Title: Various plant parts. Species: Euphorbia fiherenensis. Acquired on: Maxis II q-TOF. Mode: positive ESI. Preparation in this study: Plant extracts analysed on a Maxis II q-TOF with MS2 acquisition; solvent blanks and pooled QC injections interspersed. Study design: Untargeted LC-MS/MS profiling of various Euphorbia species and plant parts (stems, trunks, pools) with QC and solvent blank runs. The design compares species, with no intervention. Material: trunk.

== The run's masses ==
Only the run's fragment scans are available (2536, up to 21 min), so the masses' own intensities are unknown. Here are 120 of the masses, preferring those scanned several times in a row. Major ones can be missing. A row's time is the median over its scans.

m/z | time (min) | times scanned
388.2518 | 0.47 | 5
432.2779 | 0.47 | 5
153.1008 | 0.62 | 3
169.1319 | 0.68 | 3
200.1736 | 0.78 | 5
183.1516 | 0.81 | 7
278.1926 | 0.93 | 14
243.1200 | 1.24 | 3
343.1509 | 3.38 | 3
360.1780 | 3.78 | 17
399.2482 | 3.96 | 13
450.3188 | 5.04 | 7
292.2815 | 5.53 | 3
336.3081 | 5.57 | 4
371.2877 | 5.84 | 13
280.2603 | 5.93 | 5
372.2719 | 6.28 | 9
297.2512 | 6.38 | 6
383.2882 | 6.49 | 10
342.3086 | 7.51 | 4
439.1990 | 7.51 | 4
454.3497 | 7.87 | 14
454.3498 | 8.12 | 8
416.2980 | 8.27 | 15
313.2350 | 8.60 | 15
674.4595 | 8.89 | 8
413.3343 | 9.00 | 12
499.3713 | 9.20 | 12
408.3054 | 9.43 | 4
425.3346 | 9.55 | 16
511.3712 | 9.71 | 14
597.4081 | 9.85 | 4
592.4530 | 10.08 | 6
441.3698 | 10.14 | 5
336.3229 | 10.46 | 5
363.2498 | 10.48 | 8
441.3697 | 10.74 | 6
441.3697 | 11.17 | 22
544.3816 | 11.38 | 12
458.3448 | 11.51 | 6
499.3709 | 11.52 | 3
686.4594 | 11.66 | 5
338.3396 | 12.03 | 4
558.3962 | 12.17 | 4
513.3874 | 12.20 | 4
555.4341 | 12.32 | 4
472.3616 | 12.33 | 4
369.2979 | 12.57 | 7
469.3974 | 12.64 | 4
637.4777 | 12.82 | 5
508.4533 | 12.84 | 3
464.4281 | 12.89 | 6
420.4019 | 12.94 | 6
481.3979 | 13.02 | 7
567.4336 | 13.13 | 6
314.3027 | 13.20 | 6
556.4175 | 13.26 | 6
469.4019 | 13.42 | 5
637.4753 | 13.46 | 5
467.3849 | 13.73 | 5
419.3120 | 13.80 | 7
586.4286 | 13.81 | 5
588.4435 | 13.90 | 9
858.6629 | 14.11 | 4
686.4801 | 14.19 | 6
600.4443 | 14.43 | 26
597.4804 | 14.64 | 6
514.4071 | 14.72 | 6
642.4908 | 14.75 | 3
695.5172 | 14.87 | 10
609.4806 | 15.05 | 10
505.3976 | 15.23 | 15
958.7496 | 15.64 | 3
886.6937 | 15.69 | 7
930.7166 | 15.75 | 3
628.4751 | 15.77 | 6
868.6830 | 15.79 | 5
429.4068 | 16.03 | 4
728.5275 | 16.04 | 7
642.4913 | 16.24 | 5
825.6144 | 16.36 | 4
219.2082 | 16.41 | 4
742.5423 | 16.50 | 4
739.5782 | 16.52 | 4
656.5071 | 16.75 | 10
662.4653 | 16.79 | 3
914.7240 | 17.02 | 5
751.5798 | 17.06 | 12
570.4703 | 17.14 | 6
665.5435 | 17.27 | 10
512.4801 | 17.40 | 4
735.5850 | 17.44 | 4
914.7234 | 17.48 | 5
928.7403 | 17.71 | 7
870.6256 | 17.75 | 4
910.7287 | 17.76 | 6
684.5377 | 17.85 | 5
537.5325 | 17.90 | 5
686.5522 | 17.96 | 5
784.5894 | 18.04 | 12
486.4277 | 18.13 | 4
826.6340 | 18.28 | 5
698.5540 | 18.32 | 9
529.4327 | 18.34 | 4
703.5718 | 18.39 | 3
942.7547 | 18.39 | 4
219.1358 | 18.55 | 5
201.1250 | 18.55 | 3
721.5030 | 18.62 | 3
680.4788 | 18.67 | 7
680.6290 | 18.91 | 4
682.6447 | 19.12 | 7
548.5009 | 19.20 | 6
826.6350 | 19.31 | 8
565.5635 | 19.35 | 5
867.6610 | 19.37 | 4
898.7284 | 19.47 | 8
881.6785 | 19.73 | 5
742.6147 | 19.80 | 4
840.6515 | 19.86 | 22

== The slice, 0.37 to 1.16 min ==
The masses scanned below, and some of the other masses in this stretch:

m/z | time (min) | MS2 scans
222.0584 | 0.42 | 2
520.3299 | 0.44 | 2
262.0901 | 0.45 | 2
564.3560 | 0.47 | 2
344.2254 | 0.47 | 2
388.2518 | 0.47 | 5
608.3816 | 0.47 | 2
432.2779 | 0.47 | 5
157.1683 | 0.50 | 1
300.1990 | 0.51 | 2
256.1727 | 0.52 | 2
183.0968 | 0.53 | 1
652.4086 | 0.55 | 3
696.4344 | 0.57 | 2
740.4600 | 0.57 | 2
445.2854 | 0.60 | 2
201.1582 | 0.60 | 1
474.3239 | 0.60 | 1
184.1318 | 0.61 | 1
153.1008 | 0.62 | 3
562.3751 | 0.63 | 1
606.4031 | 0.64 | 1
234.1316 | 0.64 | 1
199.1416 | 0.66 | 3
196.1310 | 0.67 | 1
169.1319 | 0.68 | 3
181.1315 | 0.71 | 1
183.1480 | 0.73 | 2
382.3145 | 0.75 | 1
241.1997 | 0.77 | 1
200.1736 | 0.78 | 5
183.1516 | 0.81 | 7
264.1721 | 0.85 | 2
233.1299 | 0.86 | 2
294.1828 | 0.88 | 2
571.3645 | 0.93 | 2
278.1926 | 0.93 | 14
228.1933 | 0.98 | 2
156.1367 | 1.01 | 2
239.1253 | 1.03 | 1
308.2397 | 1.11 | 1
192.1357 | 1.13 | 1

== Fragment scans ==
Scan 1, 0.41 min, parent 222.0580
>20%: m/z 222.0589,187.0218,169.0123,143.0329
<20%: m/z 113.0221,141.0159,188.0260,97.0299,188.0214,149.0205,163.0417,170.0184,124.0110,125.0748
Ion formula probably C7H12NO7+. This spectrum alone may not be enough to confirm it.
Fragment ions: 222.0589 = precursor; 187.0218 = C7H7O6+ (loss of H2O + NH3); 169.0123 = C7H5O5+ (loss of 2 H2O + NH3); 143.0329 = C6H7O4+ (loss of CH5NO3); 113.0221 = C5H5O3+ (loss of C2H7NO4); 97.0299 = C5H5O2+ (loss of C2H7NO5)

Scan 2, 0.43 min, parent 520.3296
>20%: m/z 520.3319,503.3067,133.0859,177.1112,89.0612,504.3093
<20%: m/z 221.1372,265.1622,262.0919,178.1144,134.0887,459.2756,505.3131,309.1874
[M+NH4]+ of C22H46O12, probably undecaethylene glycol, OCCOCCOCCOCCOCCOCCOCCOCCOCCOCCOCCO. Class: Organooxygen compounds.
Structure candidates for C22H46O12 [M+NH4]+, most likely first: undecaethylene glycol, OCCOCCOCCOCCOCCOCCOCCOCCOCCOCCOCCO, p=0.86; other, p=0.14
Fragment ions: 520.3319 = precursor; 503.3067 = C22H47O12+ (loss of NH3); 459.2756 = C20H43O11+ from *OCCOCCOCCOCCOCCOCCOCCOCCOCCOCCO; 265.1622 = C12H25O6+ from *CCOCCOCCOCCOCCOCCO; 262.0919 = C10H16NO7+; 221.1372 = C10H21O5+ from *CCOCCOCCOCCOCCO; 177.1112 = C8H17O4+ from *CCOCCOCCOCCO; 133.0859 = C6H13O3+ from *CCOCCOCCO; 89.0612 = C4H9O2+ from *CCOCCO

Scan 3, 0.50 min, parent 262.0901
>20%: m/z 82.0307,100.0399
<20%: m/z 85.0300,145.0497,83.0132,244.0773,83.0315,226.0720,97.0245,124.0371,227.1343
Low-mass fragments fit 100.0399 C4H6NO2+, 85.0300 C4H5O2+, 83.0132 C4H3O2+.

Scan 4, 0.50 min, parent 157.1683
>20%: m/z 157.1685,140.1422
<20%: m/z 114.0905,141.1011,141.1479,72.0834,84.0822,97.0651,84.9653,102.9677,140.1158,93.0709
Mass differences fit NH3 to 140.1422. Low-mass fragments fit 140.1422 C9H18N+.

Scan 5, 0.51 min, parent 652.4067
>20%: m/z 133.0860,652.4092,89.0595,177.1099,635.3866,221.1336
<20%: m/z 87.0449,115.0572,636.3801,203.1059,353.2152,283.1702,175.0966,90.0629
[M+NH4]+ of C28H58O15, probably HO-PEG14-OH, OCCOCCOCCOCCOCCOCCOCCOCCOCCOCCOCCOCCOCCOCCO.
Structure candidates for C28H58O15 [M+NH4]+, most likely first: HO-PEG14-OH, OCCOCCOCCOCCOCCOCCOCCOCCOCCOCCOCCOCCOCCOCCO, p=0.83; other, p=0.17
Fragment ions: 652.4092 = precursor; 636.3801 = C27H58NO15+ (loss of CH4); 635.3866 = C28H59O15+ (loss of NH3); 353.2152 = C16H33O8+ from *CCOCCOCCOCCOCCOCCOCCOCCO; 283.1702 = C19H23O2+; 221.1336 = C17H17+; 203.1059 = C13H15O2+; 177.1099 = C8H17O4+ from *CCOCCOCCOCCO; 175.0966 = C8H15O4+; 133.0860 = C6H13O3+ from *CCOCCOCCO; 89.0595 = C4H9O2+ from *CCOCCO; 87.0449 = C4H7O2+

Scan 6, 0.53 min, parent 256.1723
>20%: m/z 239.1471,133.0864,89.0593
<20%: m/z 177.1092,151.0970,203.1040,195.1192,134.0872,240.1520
[M+NH4]+ of C10H22O6, probably pentaethylene glycol, OCCOCCOCCOCCOCCO. Class: Organooxygen compounds.
Structure candidates for C10H22O6 [M+NH4]+, most likely first: pentaethylene glycol, OCCOCCOCCOCCOCCO, p=0.89; other, p=0.11
Fragment ions: 239.1471 = C10H23O6+ (loss of NH3); 151.0970 = C6H15O4+ from *OCCOCCOCCO; 133.0864 = C6H13O3+ from *CCOCCOCCO; 89.0593 = C4H9O2+ from *CCOCCO

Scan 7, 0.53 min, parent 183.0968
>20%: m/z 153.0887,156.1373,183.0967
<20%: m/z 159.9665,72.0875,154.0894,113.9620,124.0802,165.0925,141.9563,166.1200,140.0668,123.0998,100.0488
Ion formula probably C8H16NaO3+. This ion alone may not settle the call.
Fragment ions: 183.0967 = precursor; 153.0887 = C7H14NaO2+ (loss of CH2O)

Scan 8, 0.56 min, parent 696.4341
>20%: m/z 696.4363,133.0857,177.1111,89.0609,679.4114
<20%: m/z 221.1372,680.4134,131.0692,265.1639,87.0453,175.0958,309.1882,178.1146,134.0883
[M+NH4]+ of C30H62O16, probably HO-PEG15-OH, OCCOCCOCCOCCOCCOCCOCCOCCOCCOCCOCCOCCOCCOCCOCCO. Class: Organooxygen compounds.
Structure candidates for C30H62O16 [M+NH4]+, most likely first: HO-PEG15-OH, OCCOCCOCCOCCOCCOCCOCCOCCOCCOCCOCCOCCOCCOCCOCCO, p=0.75; other, p=0.25
Fragment ions: 696.4363 = precursor; 679.4114 = C30H63O16+ (loss of NH3); 309.1882 = C14H29O7+ from *CCOCCOCCOCCOCCOCCOCCO; 265.1639 = C12H25O6+ from *CCOCCOCCOCCOCCOCCO; 221.1372 = C10H21O5+ from *CCOCCOCCOCCOCCO; 177.1111 = C8H17O4+ from *CCOCCOCCOCCO; 175.0958 = C8H15O4+; 133.0857 = C6H13O3+ from *CCOCCOCCO; 131.0692 = C6H11O3+; 89.0609 = C4H9O2+ from *CCOCCO; 87.0453 = C4H7O2+

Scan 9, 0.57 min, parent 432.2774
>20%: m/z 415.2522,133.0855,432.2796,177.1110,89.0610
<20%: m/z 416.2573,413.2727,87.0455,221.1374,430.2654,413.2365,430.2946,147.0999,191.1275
[M+NH4]+ of C18H38O10, probably Nonaethylene glycol, OCCOCCOCCOCCOCCOCCOCCOCCOCCO. Class: Organooxygen compounds.
Structure candidates for C18H38O10 [M+NH4]+, most likely first: Nonaethylene glycol, OCCOCCOCCOCCOCCOCCOCCOCCOCCO, p=0.84; other, p=0.16
Fragment ions: 432.2796 = precursor; 415.2522 = C18H39O10+ (loss of NH3); 221.1374 = C10H21O5+ from *CCOCCOCCOCCOCCO; 191.1275 = C9H19O4+; 177.1110 = C8H17O4+ from *CCOCCOCCOCCO; 147.0999 = C7H15O3+; 133.0855 = C6H13O3+ from *CCOCCOCCO; 89.0610 = C4H9O2+ from *CCOCCO; 87.0455 = C4H7O2+

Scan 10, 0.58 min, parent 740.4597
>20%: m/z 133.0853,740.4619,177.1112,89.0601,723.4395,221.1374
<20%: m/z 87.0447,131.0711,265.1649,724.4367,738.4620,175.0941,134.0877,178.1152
Tentatively HO-PEG16-OH, OCCOCCOCCOCCOCCOCCOCCOCCOCCOCCOCCOCCOCCOCCOCCOCCO (C32H66O17, [M+NH4]+). Class: Organooxygen compounds.
Structure candidates for C32H66O17 [M+NH4]+, most likely first: HO-PEG16-OH, OCCOCCOCCOCCOCCOCCOCCOCCOCCOCCOCCOCCOCCOCCOCCOCCO, p=0.67; other, p=0.33
Fragment ions: 740.4619 = precursor; 724.4367 = C31H66NO17+ (loss of CH4); 723.4395 = C32H67O17+ (loss of NH3); 265.1649 = C12H25O6+; 221.1374 = C10H21O5+; 177.1112 = C8H17O4+; 175.0941 = C8H15O4+; 133.0853 = C6H13O3+; 131.0711 = C6H11O3+; 89.0601 = C4H9O2+; 87.0447 = C4H7O2+

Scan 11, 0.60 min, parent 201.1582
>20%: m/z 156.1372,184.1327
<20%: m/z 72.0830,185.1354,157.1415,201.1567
Ion C10H21N2O2+, likely [M+H]+ of C10H20N2O2; structure open.
Structure candidates for C10H20N2O2 [M+H]+, most likely first: 3-methyl-2-(pentanoylamino)butanamide, CCCCC(=O)NC(C(N)=O)C(C)C, p=0.07; 2-(2,2-dimethylpropanoylamino)-3-methylbutanamide, CC(C)C(NC(=O)C(C)(C)C)C(N)=O, p=0.07; 3-methyl-2-(3-methylbutanoylamino)butanamide, CC(C)CC(=O)NC(C(N)=O)C(C)C, p=0.04; other, p=0.82
Fragment ions: 184.1327 = C10H18NO2+ (loss of NH3); 156.1372 = C9H18NO+ (loss of CH3NO)

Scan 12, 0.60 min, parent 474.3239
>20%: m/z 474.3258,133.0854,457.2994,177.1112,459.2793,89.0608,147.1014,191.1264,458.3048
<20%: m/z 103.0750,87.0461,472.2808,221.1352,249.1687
Mass differences fit NH3 to 457.2994. Low-mass fragments fit 89.0608 C4H9O2+. Possible markers: 89.0608 (polyethylene glycol unit).

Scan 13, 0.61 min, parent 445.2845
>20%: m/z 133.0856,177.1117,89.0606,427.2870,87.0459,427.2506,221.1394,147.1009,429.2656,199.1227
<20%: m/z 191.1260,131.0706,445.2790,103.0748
Low-mass fragments fit 89.0606 C4H9O2+. Possible markers: 89.0606 (polyethylene glycol unit).

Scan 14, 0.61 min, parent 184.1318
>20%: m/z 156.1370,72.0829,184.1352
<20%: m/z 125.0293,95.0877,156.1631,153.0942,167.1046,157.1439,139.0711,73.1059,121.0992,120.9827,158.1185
Appears at about the same time as scan 11, and the two masses fit one molecule, C10H20N2O2, as [M+H]+ there and [M+H-NH3]+ here. That would make the ion C10H18NO2+.

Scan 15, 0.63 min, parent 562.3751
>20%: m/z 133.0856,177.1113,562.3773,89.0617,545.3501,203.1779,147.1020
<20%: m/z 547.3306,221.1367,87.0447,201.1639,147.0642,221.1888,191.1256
Mass differences fit NH3 to 545.3501. Low-mass fragments fit 87.0447 C4H7O2+.

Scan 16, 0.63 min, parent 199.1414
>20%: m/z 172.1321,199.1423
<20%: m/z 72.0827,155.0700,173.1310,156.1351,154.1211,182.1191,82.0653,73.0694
Ion formula probably C10H19N2O2+. This scan alone may not settle the call.
Fragment ions: 199.1423 = precursor; 182.1191 = C10H16NO2+ (loss of NH3); 172.1321 = C9H18NO2+ (loss of HCN); 154.1211 = C9H16NO+ (loss of CH3NO); 82.0653 = C5H8N+ (loss of C5H11NO2)

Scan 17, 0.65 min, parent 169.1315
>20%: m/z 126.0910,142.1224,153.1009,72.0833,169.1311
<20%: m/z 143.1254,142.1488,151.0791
Ion C9H17N2O+, likely [M+H]+ of C9H16N2O; structure open.
Fragment ions: 153.1009 = C8H13N2O+ (loss of CH4); 142.1224 = C8H16NO+ (loss of HCN); 126.0910 = C7H12NO+ (loss of C2H5N)

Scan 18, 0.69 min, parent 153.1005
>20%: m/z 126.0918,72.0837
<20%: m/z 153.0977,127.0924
Ion formula probably C8H13N2O+. May be an in-source fragment.
Fragment ions: 126.0918 = C7H12NO+ (loss of HCN)

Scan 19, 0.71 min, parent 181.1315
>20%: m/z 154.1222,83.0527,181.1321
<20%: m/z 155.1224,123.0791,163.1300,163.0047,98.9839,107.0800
Ion C10H17N2O+, likely [M+H]+ of C10H16N2O; structure open.
Structure candidates for C10H16N2O [M+H]+, most likely first: Rilmenidine, C1COC(NC(C2CC2)C2CC2)=N1, p=0.14; other, p=0.86
Fragment ions: 181.1321 = precursor; 154.1222 = C9H16NO+ (loss of HCN); 123.0791 = C8H11O+ (loss of C2H6N2)

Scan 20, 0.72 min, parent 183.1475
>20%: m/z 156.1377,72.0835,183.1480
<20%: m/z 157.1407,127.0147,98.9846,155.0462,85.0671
Ion C10H19N2O+, likely [M+H]+ of C10H18N2O; structure open.
Structure candidates, most likely first: N-(1-cyano-2-methylpropyl)-3-methylbutanamide, CC(C)CC(=O)NC(C#N)C(C)C as [M+H]+, p=0.08; Valrocemide, CCCC(CCC)C(=O)NCC(N)=O as [M+H-H2O]+, p=0.04; N-(1-cyano-2-methylpropyl)-2,2-dimethylpropanamide, CC(C)C(C#N)NC(=O)C(C)(C)C as [M+H]+, p=0.04; other, p=0.84
Fragment ions: 183.1480 = precursor; 156.1377 = C9H18NO+ (loss of HCN)

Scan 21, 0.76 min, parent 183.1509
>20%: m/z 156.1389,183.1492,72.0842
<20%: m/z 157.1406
Ion formula probably C10H19N2O+.
Fragment ions: 183.1492 = precursor; 156.1389 = C9H18NO+ (loss of HCN)

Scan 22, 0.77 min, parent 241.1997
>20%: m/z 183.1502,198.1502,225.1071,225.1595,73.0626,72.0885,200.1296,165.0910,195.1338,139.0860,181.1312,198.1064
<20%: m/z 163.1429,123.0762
Ion formula probably C12H25N4O+. This ion alone may not settle the call. Much of the strong signal is not assigned to this ion.

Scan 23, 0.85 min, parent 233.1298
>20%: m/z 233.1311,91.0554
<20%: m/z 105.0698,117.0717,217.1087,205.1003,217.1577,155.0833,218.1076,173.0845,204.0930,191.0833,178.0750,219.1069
Ion formula probably C18H17+. This scan alone may not settle the call.
Fragment ions: 233.1311 = precursor; 205.1003 = C16H13+ (loss of C2H4); 191.0833 = C15H11+ (loss of C3H6); 155.0833 = C12H11+ (loss of C6H6); 105.0698 = C8H9+ (loss of C10H8); 91.0554 = C7H7+ (loss of C11H10)

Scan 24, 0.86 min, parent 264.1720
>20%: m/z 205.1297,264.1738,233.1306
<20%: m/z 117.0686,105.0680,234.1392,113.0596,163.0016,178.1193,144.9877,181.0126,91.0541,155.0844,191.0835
Ion formula probably C19H22N+. This scan alone may not settle the call.

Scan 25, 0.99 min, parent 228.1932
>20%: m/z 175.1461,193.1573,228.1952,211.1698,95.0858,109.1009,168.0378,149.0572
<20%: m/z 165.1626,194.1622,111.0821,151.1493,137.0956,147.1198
Ion C13H26NO2+, likely [M+NH4]+ of C13H22O2; structure open.
Fragment ions: 228.1952 = precursor; 211.1698 = C13H23O2+ (loss of NH3); 193.1573 = C13H21O+ (loss of H2O + NH3); 175.1461 = C13H19+ (loss of 2 H2O + NH3); 165.1626 = C12H21+ (loss of CH5NO2); 151.1493 = C11H19+ (loss of C2H7NO2); 111.0821 = C7H11O+ (loss of C6H15NO); 109.1009 = C8H13+ (loss of C5H13NO2); 95.0858 = C7H11+ (loss of C6H15NO2)

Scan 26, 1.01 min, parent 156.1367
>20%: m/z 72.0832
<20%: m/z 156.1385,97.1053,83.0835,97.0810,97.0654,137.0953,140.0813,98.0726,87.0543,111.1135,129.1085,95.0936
Ion formula probably C9H18NO+. This scan alone may not settle the call. Much of the strong signal is not assigned to this ion.

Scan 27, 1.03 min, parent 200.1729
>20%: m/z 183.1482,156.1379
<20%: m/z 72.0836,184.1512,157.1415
Composition C10H22N3O+; not identified further.
Structure candidates for C10H18N2O [M+NH4]+, most likely first: N-(1-cyano-2-methylpropyl)-2,2-dimethylpropanamide, CC(C)C(C#N)NC(=O)C(C)(C)C, p=0.10; N-(2-cyanobutan-2-yl)-2,2-dimethylpropanamide, CCC(C)(C#N)NC(=O)C(C)(C)C, p=0.10; N-(1-cyanobutyl)-2,2-dimethylpropanamide, CCCC(C#N)NC(=O)C(C)(C)C, p=0.05; N-(1-cyano-2-methylpropyl)-3-methylbutanamide, CC(C)CC(=O)NC(C#N)C(C)C, p=0.04; other, p=0.71
Fragment ions: 183.1482 = C10H19N2O+ (loss of NH3); 156.1379 = C9H18NO+ (loss of CH4N2)

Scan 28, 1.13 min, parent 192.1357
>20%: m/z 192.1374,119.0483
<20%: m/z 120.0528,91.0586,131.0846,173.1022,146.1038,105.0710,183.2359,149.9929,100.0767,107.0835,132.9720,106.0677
Composition C12H18NO+; not identified further. This scan alone may not settle the call.
Fragment ions: 192.1374 = precursor; 131.0846 = C10H11+ (loss of C2H7NO); 119.0483 = C8H7O+ (loss of C4H11N); 107.0835 = C8H11+ (loss of C4H7NO); 105.0710 = C8H9+ (loss of C4H9NO); 100.0767 = C5H10NO+ (loss of C7H8)

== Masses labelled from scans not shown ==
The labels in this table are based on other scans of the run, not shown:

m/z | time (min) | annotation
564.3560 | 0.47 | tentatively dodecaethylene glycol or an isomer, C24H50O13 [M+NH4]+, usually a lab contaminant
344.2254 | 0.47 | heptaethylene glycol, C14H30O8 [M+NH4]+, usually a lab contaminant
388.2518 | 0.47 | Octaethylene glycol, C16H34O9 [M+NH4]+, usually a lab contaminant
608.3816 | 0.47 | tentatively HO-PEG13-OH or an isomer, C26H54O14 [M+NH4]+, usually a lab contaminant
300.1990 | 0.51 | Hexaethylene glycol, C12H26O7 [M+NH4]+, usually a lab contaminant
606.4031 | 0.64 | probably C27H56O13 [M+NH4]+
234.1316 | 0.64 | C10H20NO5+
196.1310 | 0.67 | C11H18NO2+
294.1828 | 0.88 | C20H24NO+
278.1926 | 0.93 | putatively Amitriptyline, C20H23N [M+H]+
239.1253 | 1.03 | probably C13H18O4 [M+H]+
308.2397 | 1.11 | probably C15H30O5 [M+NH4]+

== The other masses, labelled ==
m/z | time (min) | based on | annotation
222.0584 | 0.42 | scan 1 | tentatively C7H12NO7+
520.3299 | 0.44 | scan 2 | likely undecaethylene glycol, C22H46O12 [M+NH4]+, usually a lab contaminant
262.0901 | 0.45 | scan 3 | not assigned
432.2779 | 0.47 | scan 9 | likely Nonaethylene glycol, C18H38O10 [M+NH4]+, usually a lab contaminant
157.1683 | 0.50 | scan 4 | not assigned
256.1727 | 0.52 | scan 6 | likely pentaethylene glycol, C10H22O6 [M+NH4]+, usually a lab contaminant
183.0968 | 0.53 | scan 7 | tentatively C8H16NaO3+
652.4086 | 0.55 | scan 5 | likely HO-PEG14-OH, C28H58O15 [M+NH4]+, usually a lab contaminant
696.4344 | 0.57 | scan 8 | likely HO-PEG15-OH, C30H62O16 [M+NH4]+, usually a lab contaminant
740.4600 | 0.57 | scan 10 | tentatively HO-PEG16-OH, C32H66O17 [M+NH4]+, usually a lab contaminant
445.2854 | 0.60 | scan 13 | not assigned
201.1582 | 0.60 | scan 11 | probably C10H20N2O2 [M+H]+
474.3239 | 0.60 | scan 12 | not assigned
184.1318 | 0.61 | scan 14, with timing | probably [M+H-NH3]+ of the molecule that gives 201.1582 (C10H20N2O2)
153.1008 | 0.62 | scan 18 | tentatively C8H13N2O+
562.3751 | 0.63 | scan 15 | not assigned
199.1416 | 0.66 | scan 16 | tentatively C10H19N2O2+
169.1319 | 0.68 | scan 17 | probably C9H16N2O [M+H]+
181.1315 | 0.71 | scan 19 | probably C10H16N2O [M+H]+
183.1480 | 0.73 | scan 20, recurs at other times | probably C10H18N2O [M+H]+ (perhaps background, or a peak's tail)
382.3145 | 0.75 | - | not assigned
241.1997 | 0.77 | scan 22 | tentatively C12H25N4O+ (the spectrum may be mixed)
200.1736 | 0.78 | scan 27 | C10H22N3O+
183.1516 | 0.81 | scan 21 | tentatively C10H19N2O+
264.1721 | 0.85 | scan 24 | tentatively C19H22N+
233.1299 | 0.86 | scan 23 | tentatively C18H17+
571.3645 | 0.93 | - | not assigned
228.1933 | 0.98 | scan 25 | probably C13H22O2 [M+NH4]+
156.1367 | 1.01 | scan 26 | tentatively C9H18NO+ (the spectrum may be mixed)
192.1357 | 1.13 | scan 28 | probably C12H18NO+

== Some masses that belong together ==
- At 0.60 min, 2 masses probably come from one molecule, C10H20N2O2: 201.1582 [M+H]+ and 184.1318 [M+H-NH3]+.